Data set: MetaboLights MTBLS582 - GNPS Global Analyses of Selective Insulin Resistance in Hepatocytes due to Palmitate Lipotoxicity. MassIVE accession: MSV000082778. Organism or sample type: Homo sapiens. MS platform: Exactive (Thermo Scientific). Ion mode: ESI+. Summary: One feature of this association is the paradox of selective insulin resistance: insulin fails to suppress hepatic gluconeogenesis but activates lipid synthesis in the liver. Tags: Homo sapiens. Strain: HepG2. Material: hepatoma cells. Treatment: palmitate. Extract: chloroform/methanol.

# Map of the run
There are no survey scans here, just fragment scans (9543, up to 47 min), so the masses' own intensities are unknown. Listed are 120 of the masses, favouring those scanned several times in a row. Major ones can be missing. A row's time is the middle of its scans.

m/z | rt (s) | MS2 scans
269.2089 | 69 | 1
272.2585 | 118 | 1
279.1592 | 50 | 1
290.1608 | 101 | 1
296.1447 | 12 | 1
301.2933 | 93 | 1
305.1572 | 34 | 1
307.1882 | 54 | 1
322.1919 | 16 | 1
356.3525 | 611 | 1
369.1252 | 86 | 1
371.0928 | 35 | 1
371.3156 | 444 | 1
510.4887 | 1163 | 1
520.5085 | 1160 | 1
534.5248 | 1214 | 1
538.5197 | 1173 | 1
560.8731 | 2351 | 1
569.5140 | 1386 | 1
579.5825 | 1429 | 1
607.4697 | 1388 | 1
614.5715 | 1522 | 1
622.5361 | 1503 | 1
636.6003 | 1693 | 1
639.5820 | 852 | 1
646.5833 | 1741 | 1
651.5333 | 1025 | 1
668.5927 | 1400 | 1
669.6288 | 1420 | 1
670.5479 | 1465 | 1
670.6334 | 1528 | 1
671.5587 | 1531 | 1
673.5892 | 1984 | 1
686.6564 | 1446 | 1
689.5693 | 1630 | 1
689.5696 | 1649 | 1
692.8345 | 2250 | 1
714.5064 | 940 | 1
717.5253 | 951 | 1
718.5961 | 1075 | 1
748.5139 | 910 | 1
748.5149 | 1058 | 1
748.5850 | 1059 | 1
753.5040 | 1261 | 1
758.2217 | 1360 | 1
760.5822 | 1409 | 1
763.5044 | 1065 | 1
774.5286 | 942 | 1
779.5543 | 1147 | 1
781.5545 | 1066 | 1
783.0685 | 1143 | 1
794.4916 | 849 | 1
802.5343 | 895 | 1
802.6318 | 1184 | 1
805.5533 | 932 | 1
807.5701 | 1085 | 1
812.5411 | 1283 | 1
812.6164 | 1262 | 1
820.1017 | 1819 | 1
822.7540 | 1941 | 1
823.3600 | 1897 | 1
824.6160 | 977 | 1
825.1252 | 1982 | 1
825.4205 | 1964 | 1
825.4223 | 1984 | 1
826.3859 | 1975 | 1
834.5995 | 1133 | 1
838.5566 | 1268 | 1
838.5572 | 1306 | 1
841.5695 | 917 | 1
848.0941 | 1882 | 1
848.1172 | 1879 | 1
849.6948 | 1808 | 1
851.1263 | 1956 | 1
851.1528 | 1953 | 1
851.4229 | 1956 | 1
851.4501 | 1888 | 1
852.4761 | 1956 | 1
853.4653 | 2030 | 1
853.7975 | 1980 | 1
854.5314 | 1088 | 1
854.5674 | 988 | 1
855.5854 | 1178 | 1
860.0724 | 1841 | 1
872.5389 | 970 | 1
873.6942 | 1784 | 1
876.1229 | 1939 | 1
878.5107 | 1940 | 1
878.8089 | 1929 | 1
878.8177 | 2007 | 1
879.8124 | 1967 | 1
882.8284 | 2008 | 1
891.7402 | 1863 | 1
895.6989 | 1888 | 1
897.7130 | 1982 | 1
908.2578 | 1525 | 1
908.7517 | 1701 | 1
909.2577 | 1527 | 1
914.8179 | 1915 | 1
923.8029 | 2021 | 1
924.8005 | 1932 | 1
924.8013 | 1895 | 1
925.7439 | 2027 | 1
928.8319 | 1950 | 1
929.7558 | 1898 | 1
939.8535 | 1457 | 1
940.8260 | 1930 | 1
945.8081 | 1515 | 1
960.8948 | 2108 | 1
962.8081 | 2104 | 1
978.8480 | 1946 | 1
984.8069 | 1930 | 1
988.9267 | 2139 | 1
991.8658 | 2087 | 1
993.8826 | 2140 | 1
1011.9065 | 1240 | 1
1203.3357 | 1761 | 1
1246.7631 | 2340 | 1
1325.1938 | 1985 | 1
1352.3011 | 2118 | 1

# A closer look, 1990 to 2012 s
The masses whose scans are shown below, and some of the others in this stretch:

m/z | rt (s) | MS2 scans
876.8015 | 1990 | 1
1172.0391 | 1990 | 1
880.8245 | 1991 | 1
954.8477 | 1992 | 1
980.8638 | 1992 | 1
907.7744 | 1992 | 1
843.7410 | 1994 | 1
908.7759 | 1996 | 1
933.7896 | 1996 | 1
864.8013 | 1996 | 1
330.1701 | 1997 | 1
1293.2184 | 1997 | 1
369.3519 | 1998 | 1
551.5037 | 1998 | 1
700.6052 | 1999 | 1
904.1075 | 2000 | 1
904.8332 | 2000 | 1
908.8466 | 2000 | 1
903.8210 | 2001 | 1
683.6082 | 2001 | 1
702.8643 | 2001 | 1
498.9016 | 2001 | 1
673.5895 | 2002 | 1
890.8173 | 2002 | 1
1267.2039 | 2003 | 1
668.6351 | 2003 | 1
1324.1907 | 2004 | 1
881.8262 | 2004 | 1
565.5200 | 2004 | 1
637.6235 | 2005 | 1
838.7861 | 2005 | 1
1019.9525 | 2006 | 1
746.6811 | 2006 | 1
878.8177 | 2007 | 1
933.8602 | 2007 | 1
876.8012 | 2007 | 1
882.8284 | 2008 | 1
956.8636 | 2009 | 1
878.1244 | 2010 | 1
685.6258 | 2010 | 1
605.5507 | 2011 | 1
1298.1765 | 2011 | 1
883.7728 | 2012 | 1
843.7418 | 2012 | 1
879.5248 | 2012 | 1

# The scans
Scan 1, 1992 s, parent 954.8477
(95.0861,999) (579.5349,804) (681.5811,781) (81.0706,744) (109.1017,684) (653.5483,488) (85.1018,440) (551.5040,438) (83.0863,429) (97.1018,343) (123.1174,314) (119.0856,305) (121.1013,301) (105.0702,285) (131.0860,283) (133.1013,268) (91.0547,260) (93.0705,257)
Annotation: Level 3: TG 58:5 | C61H108O6 | [M+NH4]+. Sum composition; the individual chains are not resolved.
Annotated peaks:
- 81.0706: C6H9+
- 83.0863: C6H11+
- 85.1018: C6H13+
- 91.0547: C7H7+
- 93.0705: C7H9+
- 95.0861: C7H11+
- 97.1018: C7H13+
- 105.0702: C8H9+
- 109.1017: C8H13+
- 119.0856: C9H11+
- 121.1013: C9H13+
- 123.1174: C9H15+
- 131.0860: C10H11+
- 133.1013: C10H13+
- 551.5040: C35H67O4+

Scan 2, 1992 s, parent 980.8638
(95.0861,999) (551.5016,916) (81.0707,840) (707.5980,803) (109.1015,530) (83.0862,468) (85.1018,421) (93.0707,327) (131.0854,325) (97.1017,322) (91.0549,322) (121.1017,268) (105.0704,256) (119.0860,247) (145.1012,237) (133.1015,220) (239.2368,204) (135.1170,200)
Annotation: Ion C63H114NO6+, likely [M+NH4]+ of C63H110O6; structure open. Confidence 0.94. Class: Glycerolipids.
Annotated peaks:
- 81.0707: C6H9+
- 83.0862: C6H11+
- 85.1018: C6H13+
- 91.0549: C7H7+
- 93.0707: C7H9+
- 95.0861: C7H11+
- 97.1017: C7H13+
- 105.0704: C8H9+
- 109.1015: C8H13+
- 119.0860: C9H11+
- 121.1017: C9H13+
- 131.0854: C10H11+
- 133.1015: C10H13+
- 135.1170: C10H15+
- 145.1012: C11H13+
- 707.5980: C47H79O4+

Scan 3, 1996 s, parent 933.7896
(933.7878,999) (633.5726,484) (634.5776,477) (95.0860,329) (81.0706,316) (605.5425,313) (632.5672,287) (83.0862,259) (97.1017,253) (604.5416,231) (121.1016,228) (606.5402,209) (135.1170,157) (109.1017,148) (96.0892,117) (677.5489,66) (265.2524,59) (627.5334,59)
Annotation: The ion is C59H106NaO6+. Confidence 0.92. Class: Glycerolipids. Another ion of the same compound would help confirm this.
Annotated peaks:
- 81.0706: C6H9+
- 83.0862: C6H11+
- 95.0860: C7H11+
- 97.1017: C7H13+
- 109.1017: C8H13+
- 121.1016: C9H13+
- 135.1170: C10H15+
- 606.5402: C42H70O2+•
- 627.5334: C39H72NaO4+
- 677.5489: C43H74NaO4+
- 933.7878: C59H106NaO6+ precursor

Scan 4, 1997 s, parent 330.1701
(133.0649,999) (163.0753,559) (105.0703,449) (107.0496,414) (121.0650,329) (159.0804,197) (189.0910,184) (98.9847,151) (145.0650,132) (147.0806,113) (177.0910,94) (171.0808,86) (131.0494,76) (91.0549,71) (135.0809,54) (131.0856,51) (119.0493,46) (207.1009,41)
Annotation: [M+NH4]+ of C19H20O4; a weak lead is c1cc(OCC2CO2)ccc1Cc1ccc(OCC2CO2)cc1 or something close to it. Confidence 0.57. Class: Benzene and substituted derivatives.
Annotated peaks:
- 91.0549: C7H7+
- 105.0703: C8H9+
- 107.0496: C7H7O+
- 119.0493: C8H7O+
- 121.0650: C8H9O+
- 131.0494: C9H7O+
- 131.0856: C10H11+
- 133.0649: C9H9O+
- 135.0809: C9H11O+
- 145.0650: C10H9O+
- 147.0806: C10H11O+
- 159.0804: C11H11O+
- 163.0753: C10H11O2+
- 171.0808: C12H11O+
- 177.0910: C11H13O2+
- 189.0910: C12H13O2+
Possible structures for C19H20O4 [M+NH4]+ (probability):
- c1cc(OCC2CO2)ccc1Cc1ccc(OCC2CO2)cc1 (0.18)
- c1ccc(OCC2CO2)c(Cc2ccccc2OCC2CO2)c1 (0.12)
- c1ccc(OCC2CO2)c(Cc2ccc(OCC3CO3)cc2)c1 (0.07)
- none of these (0.63)

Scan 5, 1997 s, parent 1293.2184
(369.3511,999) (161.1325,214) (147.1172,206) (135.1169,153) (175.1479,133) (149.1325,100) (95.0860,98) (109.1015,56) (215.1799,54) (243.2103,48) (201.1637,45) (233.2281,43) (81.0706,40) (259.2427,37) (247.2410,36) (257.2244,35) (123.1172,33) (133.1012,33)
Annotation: Small ions: 147.1172 C11H15+, 135.1169 C10H15+, 109.1015 C8H13+, 95.0860 C7H11+.

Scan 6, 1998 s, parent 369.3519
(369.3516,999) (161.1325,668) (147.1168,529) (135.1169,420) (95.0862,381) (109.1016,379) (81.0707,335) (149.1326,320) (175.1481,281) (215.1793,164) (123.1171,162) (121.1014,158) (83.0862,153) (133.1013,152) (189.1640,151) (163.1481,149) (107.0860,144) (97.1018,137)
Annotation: The ion is C27H45+. Confidence 1.00. Class: Steroids and steroid derivatives. May be an in-source fragment.
Annotated peaks:
- 81.0707: C6H9+
- 83.0862: C6H11+
- 95.0862: C7H11+
- 97.1018: C7H13+
- 107.0860: C8H11+
- 109.1016: C8H13+
- 121.1014: C9H13+
- 123.1171: C9H15+
- 133.1013: C10H13+
- 135.1169: C10H15+
- 147.1168: C11H15+
- 149.1326: C11H17+
- 161.1325: C12H17+
- 163.1481: C12H19+
- 175.1481: C13H19+
- 189.1640: C14H21+
- 369.3516: C27H45+ precursor

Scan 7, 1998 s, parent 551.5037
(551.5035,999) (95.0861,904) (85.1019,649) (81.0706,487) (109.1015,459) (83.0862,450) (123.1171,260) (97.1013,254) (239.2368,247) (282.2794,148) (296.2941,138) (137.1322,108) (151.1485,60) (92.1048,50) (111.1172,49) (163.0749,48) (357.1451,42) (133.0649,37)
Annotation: The ion is C35H67O4+. Confidence 1.00. Class: Glycerolipids.
Annotated peaks:
- 81.0706: C6H9+
- 83.0862: C6H11+
- 85.1019: C6H13+
- 95.0861: C7H11+
- 97.1013: C7H13+
- 109.1015: C8H13+
- 111.1172: C8H15+
- 123.1171: C9H15+
- 133.0649: C9H9O+
- 137.1322: C10H17+
- 151.1485: C11H19+
- 551.5035: C35H67O4+ precursor

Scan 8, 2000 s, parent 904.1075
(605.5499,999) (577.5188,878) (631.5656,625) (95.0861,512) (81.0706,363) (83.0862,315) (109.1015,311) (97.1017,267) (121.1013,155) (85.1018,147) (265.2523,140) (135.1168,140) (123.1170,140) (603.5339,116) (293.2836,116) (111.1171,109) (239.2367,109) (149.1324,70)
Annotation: Small ions: 123.1170 C9H15+, 121.1013 C9H13+, 111.1171 C8H15+, 109.1015 C8H13+, 97.1017 C7H13+, 95.0861 C7H11+, 85.1018 C6H13+, 83.0862 C6H11+, 81.0706 C6H9+.

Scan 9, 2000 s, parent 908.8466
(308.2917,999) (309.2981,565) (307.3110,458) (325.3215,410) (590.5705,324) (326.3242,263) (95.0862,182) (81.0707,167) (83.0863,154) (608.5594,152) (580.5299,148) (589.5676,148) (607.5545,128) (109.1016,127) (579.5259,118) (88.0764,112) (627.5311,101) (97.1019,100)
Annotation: Small ions: 109.1016 C8H13+, 97.1019 C7H13+, 95.0862 C7H11+, 88.0764 C4H10NO+, 83.0863 C6H11+, 81.0707 C6H9+.

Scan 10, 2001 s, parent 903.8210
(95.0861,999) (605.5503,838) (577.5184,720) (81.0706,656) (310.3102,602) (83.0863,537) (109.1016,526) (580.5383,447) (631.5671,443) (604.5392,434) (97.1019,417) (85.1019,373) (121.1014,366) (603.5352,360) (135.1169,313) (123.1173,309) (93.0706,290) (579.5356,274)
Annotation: Best ion formula, uncertain: C57H108NO6+.

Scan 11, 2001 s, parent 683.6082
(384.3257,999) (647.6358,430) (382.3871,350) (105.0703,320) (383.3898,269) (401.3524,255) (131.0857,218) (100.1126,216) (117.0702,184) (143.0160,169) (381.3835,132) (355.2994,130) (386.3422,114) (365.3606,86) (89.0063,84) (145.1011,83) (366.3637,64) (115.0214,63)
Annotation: Precursor loses HCl to 647.6358. Small ions: 131.0857 C10H11+, 117.0702 C9H9+, 105.0703 C8H9+, 100.1126 C6H14N+.

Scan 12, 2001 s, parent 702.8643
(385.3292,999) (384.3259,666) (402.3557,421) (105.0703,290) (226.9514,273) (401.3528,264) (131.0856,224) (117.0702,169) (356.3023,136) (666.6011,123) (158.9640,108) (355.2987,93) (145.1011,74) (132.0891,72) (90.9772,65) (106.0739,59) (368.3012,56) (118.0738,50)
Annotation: Small ions: 131.0856 C10H11+, 117.0702 C9H9+, 105.0703 C8H9+.

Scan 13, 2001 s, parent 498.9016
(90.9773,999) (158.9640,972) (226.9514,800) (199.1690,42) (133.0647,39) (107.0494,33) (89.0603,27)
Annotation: Likely salt cluster ion. Confidence 0.96.

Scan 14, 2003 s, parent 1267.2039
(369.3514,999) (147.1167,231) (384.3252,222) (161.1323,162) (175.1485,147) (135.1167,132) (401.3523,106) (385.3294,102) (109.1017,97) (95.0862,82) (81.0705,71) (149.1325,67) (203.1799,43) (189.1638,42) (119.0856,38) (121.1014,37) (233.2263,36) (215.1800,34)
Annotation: Best ion formula, uncertain: C86H156NO4+. Another ion of the same compound would help confirm this.

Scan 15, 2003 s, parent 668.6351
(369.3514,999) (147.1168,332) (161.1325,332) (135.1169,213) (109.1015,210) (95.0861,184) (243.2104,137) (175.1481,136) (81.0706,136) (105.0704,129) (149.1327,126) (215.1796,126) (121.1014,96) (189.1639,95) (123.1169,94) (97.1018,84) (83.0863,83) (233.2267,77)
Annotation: Fragments are those of a cholesteryl ester. Mass fits CE 18:1, C45H78O2, as [M+NH4]+.
Annotated peaks:
- 81.0706: C6H9+
- 83.0863: C6H11+
- 95.0861: C7H11+
- 97.1018: C7H13+
- 105.0704: C8H9+
- 109.1015: C8H13+
- 121.1014: C9H13+
- 123.1169: C9H15+
- 135.1169: C10H15+
- 147.1168: C11H15+
- 149.1327: C11H17+
- 161.1325: C12H17+
- 175.1481: C13H19+
- 189.1639: C14H21+
- 215.1796: C16H23+
- 233.2267: C17H29+

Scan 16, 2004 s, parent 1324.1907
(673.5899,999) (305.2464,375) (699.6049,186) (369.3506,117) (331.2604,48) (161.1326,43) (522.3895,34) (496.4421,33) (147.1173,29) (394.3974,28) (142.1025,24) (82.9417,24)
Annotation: Appears at about the same time as scan 15, and the two masses fit one molecule, C45H78O2, as [M+NH4]+ there and [2M+Na]+ here. So this ion is probably C90H156NaO4+.

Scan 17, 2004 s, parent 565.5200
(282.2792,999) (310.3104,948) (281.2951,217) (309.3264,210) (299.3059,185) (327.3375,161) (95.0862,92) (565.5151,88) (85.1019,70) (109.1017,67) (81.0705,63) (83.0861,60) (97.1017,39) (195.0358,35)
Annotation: Best ion formula, uncertain: C36H69O4+. The call may need more than this one scan. Some main peaks are unassigned, so the spectrum may be mixed.

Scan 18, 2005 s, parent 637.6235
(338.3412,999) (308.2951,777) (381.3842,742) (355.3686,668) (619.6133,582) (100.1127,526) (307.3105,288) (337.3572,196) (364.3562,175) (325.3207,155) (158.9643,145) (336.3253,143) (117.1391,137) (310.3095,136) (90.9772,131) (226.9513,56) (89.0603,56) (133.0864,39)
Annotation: Small ions: 117.1391 C6H17N2+, 100.1127 C6H14N+, 89.0603 C4H9O2+.

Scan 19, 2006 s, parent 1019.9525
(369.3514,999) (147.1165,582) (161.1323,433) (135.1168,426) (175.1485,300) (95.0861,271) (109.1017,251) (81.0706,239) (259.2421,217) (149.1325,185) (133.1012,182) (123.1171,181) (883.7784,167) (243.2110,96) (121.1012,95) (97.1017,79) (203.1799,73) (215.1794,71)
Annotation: Small ions: 133.1012 C10H13+, 123.1171 C9H15+, 121.1012 C9H13+, 109.1017 C8H13+, 97.1017 C7H13+, 95.0861 C7H11+, 81.0706 C6H9+.

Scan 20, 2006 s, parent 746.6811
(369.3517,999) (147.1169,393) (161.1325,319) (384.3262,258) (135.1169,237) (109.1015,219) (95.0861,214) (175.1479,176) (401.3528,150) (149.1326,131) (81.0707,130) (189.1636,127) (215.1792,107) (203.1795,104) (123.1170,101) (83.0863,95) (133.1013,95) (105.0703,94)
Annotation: Level 3: CE 24:4 | C51H84O2 | [M+NH4]+. The chain is known only by its carbons and double bonds.
Annotated peaks:
- 81.0707: C6H9+
- 83.0863: C6H11+
- 95.0861: C7H11+
- 105.0703: C8H9+
- 109.1015: C8H13+
- 123.1170: C9H15+
- 133.1013: C10H13+
- 135.1169: C10H15+
- 147.1169: C11H15+
- 149.1326: C11H17+
- 161.1325: C12H17+
- 175.1479: C13H19+
- 203.1795: C15H23+

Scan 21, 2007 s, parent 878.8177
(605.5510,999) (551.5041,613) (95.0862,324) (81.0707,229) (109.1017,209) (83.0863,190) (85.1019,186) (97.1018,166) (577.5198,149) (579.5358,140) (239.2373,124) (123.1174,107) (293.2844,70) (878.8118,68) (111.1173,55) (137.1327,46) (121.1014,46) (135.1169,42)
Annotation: Level 3: TG 52:1 | C55H104O6 | [M+NH4]+. Only the total of carbons and double bonds is known.
Annotated peaks:
- 81.0707: C6H9+
- 83.0863: C6H11+
- 85.1019: C6H13+
- 95.0862: C7H11+
- 97.1018: C7H13+
- 109.1017: C8H13+
- 111.1173: C8H15+
- 121.1014: C9H13+
- 123.1174: C9H15+
- 135.1169: C10H15+
- 137.1327: C10H17+
- 239.2373: C16H31O+
- 293.2844: C20H37O+
- 551.5041: C35H67O4+
- 577.5198: C37H69O4+
- 579.5358: C37H71O4+
- 605.5510: C39H73O4+
- 878.8118: C55H108NO6+ precursor

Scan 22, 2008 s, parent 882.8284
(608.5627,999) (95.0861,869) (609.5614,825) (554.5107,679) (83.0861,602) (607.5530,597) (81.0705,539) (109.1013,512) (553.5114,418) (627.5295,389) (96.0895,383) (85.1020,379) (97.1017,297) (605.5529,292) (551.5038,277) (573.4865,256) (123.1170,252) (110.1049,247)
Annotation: Small ions: 123.1170 C9H15+, 109.1013 C8H13+, 97.1017 C7H13+, 95.0861 C7H11+, 85.1020 C6H13+, 83.0861 C6H11+, 81.0705 C6H9+.

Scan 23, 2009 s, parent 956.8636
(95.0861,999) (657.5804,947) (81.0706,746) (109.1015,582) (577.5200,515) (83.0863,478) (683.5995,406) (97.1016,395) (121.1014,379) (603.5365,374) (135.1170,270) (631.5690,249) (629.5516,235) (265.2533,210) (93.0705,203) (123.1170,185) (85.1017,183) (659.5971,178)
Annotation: Lipid: TG 58:4 (C61H110O6, [M+NH4]+). Only the total of carbons and double bonds is known.
Annotated peaks:
- 81.0706: C6H9+
- 83.0863: C6H11+
- 85.1017: C6H13+
- 93.0705: C7H9+
- 95.0861: C7H11+
- 97.1016: C7H13+
- 109.1015: C8H13+
- 121.1014: C9H13+
- 123.1170: C9H15+
- 135.1170: C10H15+
- 265.2533: C18H33O+
- 577.5200: C37H69O4+
- 603.5365: C39H71O4+
- 629.5516: C41H73O4+
- 631.5690: C41H75O4+
- 683.5995: C45H79O4+

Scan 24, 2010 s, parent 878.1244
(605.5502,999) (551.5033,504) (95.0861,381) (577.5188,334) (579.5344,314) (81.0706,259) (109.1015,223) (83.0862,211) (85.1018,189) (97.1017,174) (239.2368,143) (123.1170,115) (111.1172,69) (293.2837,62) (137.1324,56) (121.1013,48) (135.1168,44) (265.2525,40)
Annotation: Small ions: 123.1170 C9H15+, 111.1172 C8H15+, 109.1015 C8H13+, 97.1017 C7H13+, 95.0861 C7H11+, 85.1018 C6H13+, 83.0862 C6H11+, 81.0706 C6H9+.

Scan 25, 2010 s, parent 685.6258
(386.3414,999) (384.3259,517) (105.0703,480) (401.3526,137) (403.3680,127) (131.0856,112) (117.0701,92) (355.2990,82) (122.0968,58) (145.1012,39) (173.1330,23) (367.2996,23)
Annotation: Best ion formula, uncertain: C44H81N2O3+.

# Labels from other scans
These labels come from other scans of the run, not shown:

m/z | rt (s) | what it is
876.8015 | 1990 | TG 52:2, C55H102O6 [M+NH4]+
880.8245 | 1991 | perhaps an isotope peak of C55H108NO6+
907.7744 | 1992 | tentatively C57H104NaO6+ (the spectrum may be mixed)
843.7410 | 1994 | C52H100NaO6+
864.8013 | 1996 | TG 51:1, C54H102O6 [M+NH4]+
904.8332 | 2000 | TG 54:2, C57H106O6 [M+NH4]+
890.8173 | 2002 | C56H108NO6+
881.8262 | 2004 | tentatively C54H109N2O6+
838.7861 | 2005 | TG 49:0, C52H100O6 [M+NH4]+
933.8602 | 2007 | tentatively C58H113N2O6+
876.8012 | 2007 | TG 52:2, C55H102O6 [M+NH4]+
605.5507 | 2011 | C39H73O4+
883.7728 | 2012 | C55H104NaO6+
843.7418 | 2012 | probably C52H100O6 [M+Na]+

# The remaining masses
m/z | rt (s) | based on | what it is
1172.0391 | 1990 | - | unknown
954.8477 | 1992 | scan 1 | TG 58:5, C61H108O6 [M+NH4]+
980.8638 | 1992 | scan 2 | probably C63H110O6 [M+NH4]+
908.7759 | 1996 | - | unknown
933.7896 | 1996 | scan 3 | probably C59H106NaO6+
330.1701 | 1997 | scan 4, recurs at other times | tentatively c1cc(OCC2CO2)ccc1Cc1ccc(OCC2CO2)cc1 or an isomer, C19H20O4 [M+NH4]+, usually a lab contaminant (perhaps background, or a peak's tail)
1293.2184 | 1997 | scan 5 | unknown
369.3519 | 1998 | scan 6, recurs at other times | C27H45+ (perhaps background, or a peak's tail)
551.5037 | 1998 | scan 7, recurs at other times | C35H67O4+ (perhaps background, or a peak's tail)
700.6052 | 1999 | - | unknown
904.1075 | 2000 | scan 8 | unknown
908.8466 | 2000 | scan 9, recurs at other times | unknown (perhaps background, or a peak's tail)
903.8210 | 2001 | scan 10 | perhaps an isotope peak of C57H108NO6+
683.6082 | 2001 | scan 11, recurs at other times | unknown (perhaps background, or a peak's tail)
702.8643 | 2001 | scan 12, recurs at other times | unknown (perhaps background, or a peak's tail)
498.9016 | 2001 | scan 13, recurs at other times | probably a salt cluster ion (perhaps background, or a peak's tail)
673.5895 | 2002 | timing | probably [M+Na]+ of the molecule that gives 668.6351 (CE 18:1)
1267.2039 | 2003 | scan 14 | tentatively C86H156NO4+
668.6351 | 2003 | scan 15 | CE 18:1, C45H78O2 [M+NH4]+
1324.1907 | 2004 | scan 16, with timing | probably [2M+Na]+ of the molecule that gives 668.6351 (CE 18:1)
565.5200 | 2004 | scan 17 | tentatively C36H69O4+ (the spectrum may be mixed)
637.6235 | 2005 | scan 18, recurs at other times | unknown (perhaps background, or a peak's tail)
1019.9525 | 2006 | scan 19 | unknown
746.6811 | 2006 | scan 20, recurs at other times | CE 24:4, C51H84O2 [M+NH4]+ (perhaps background, or a peak's tail)
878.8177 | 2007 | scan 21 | TG 52:1, C55H104O6 [M+NH4]+
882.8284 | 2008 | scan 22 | unknown
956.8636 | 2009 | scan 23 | TG 58:4, C61H110O6 [M+NH4]+
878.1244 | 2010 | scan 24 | unknown
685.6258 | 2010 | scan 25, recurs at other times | tentatively C44H81N2O3+ (perhaps background, or a peak's tail)
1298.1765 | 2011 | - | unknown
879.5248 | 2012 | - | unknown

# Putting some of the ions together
- At 2003 s, 3 masses probably come from one molecule, CE 18:1 (C45H78O2): 668.6351 [M+NH4]+, 673.5895 [M+Na]+ and 1324.1907 [2M+Na]+.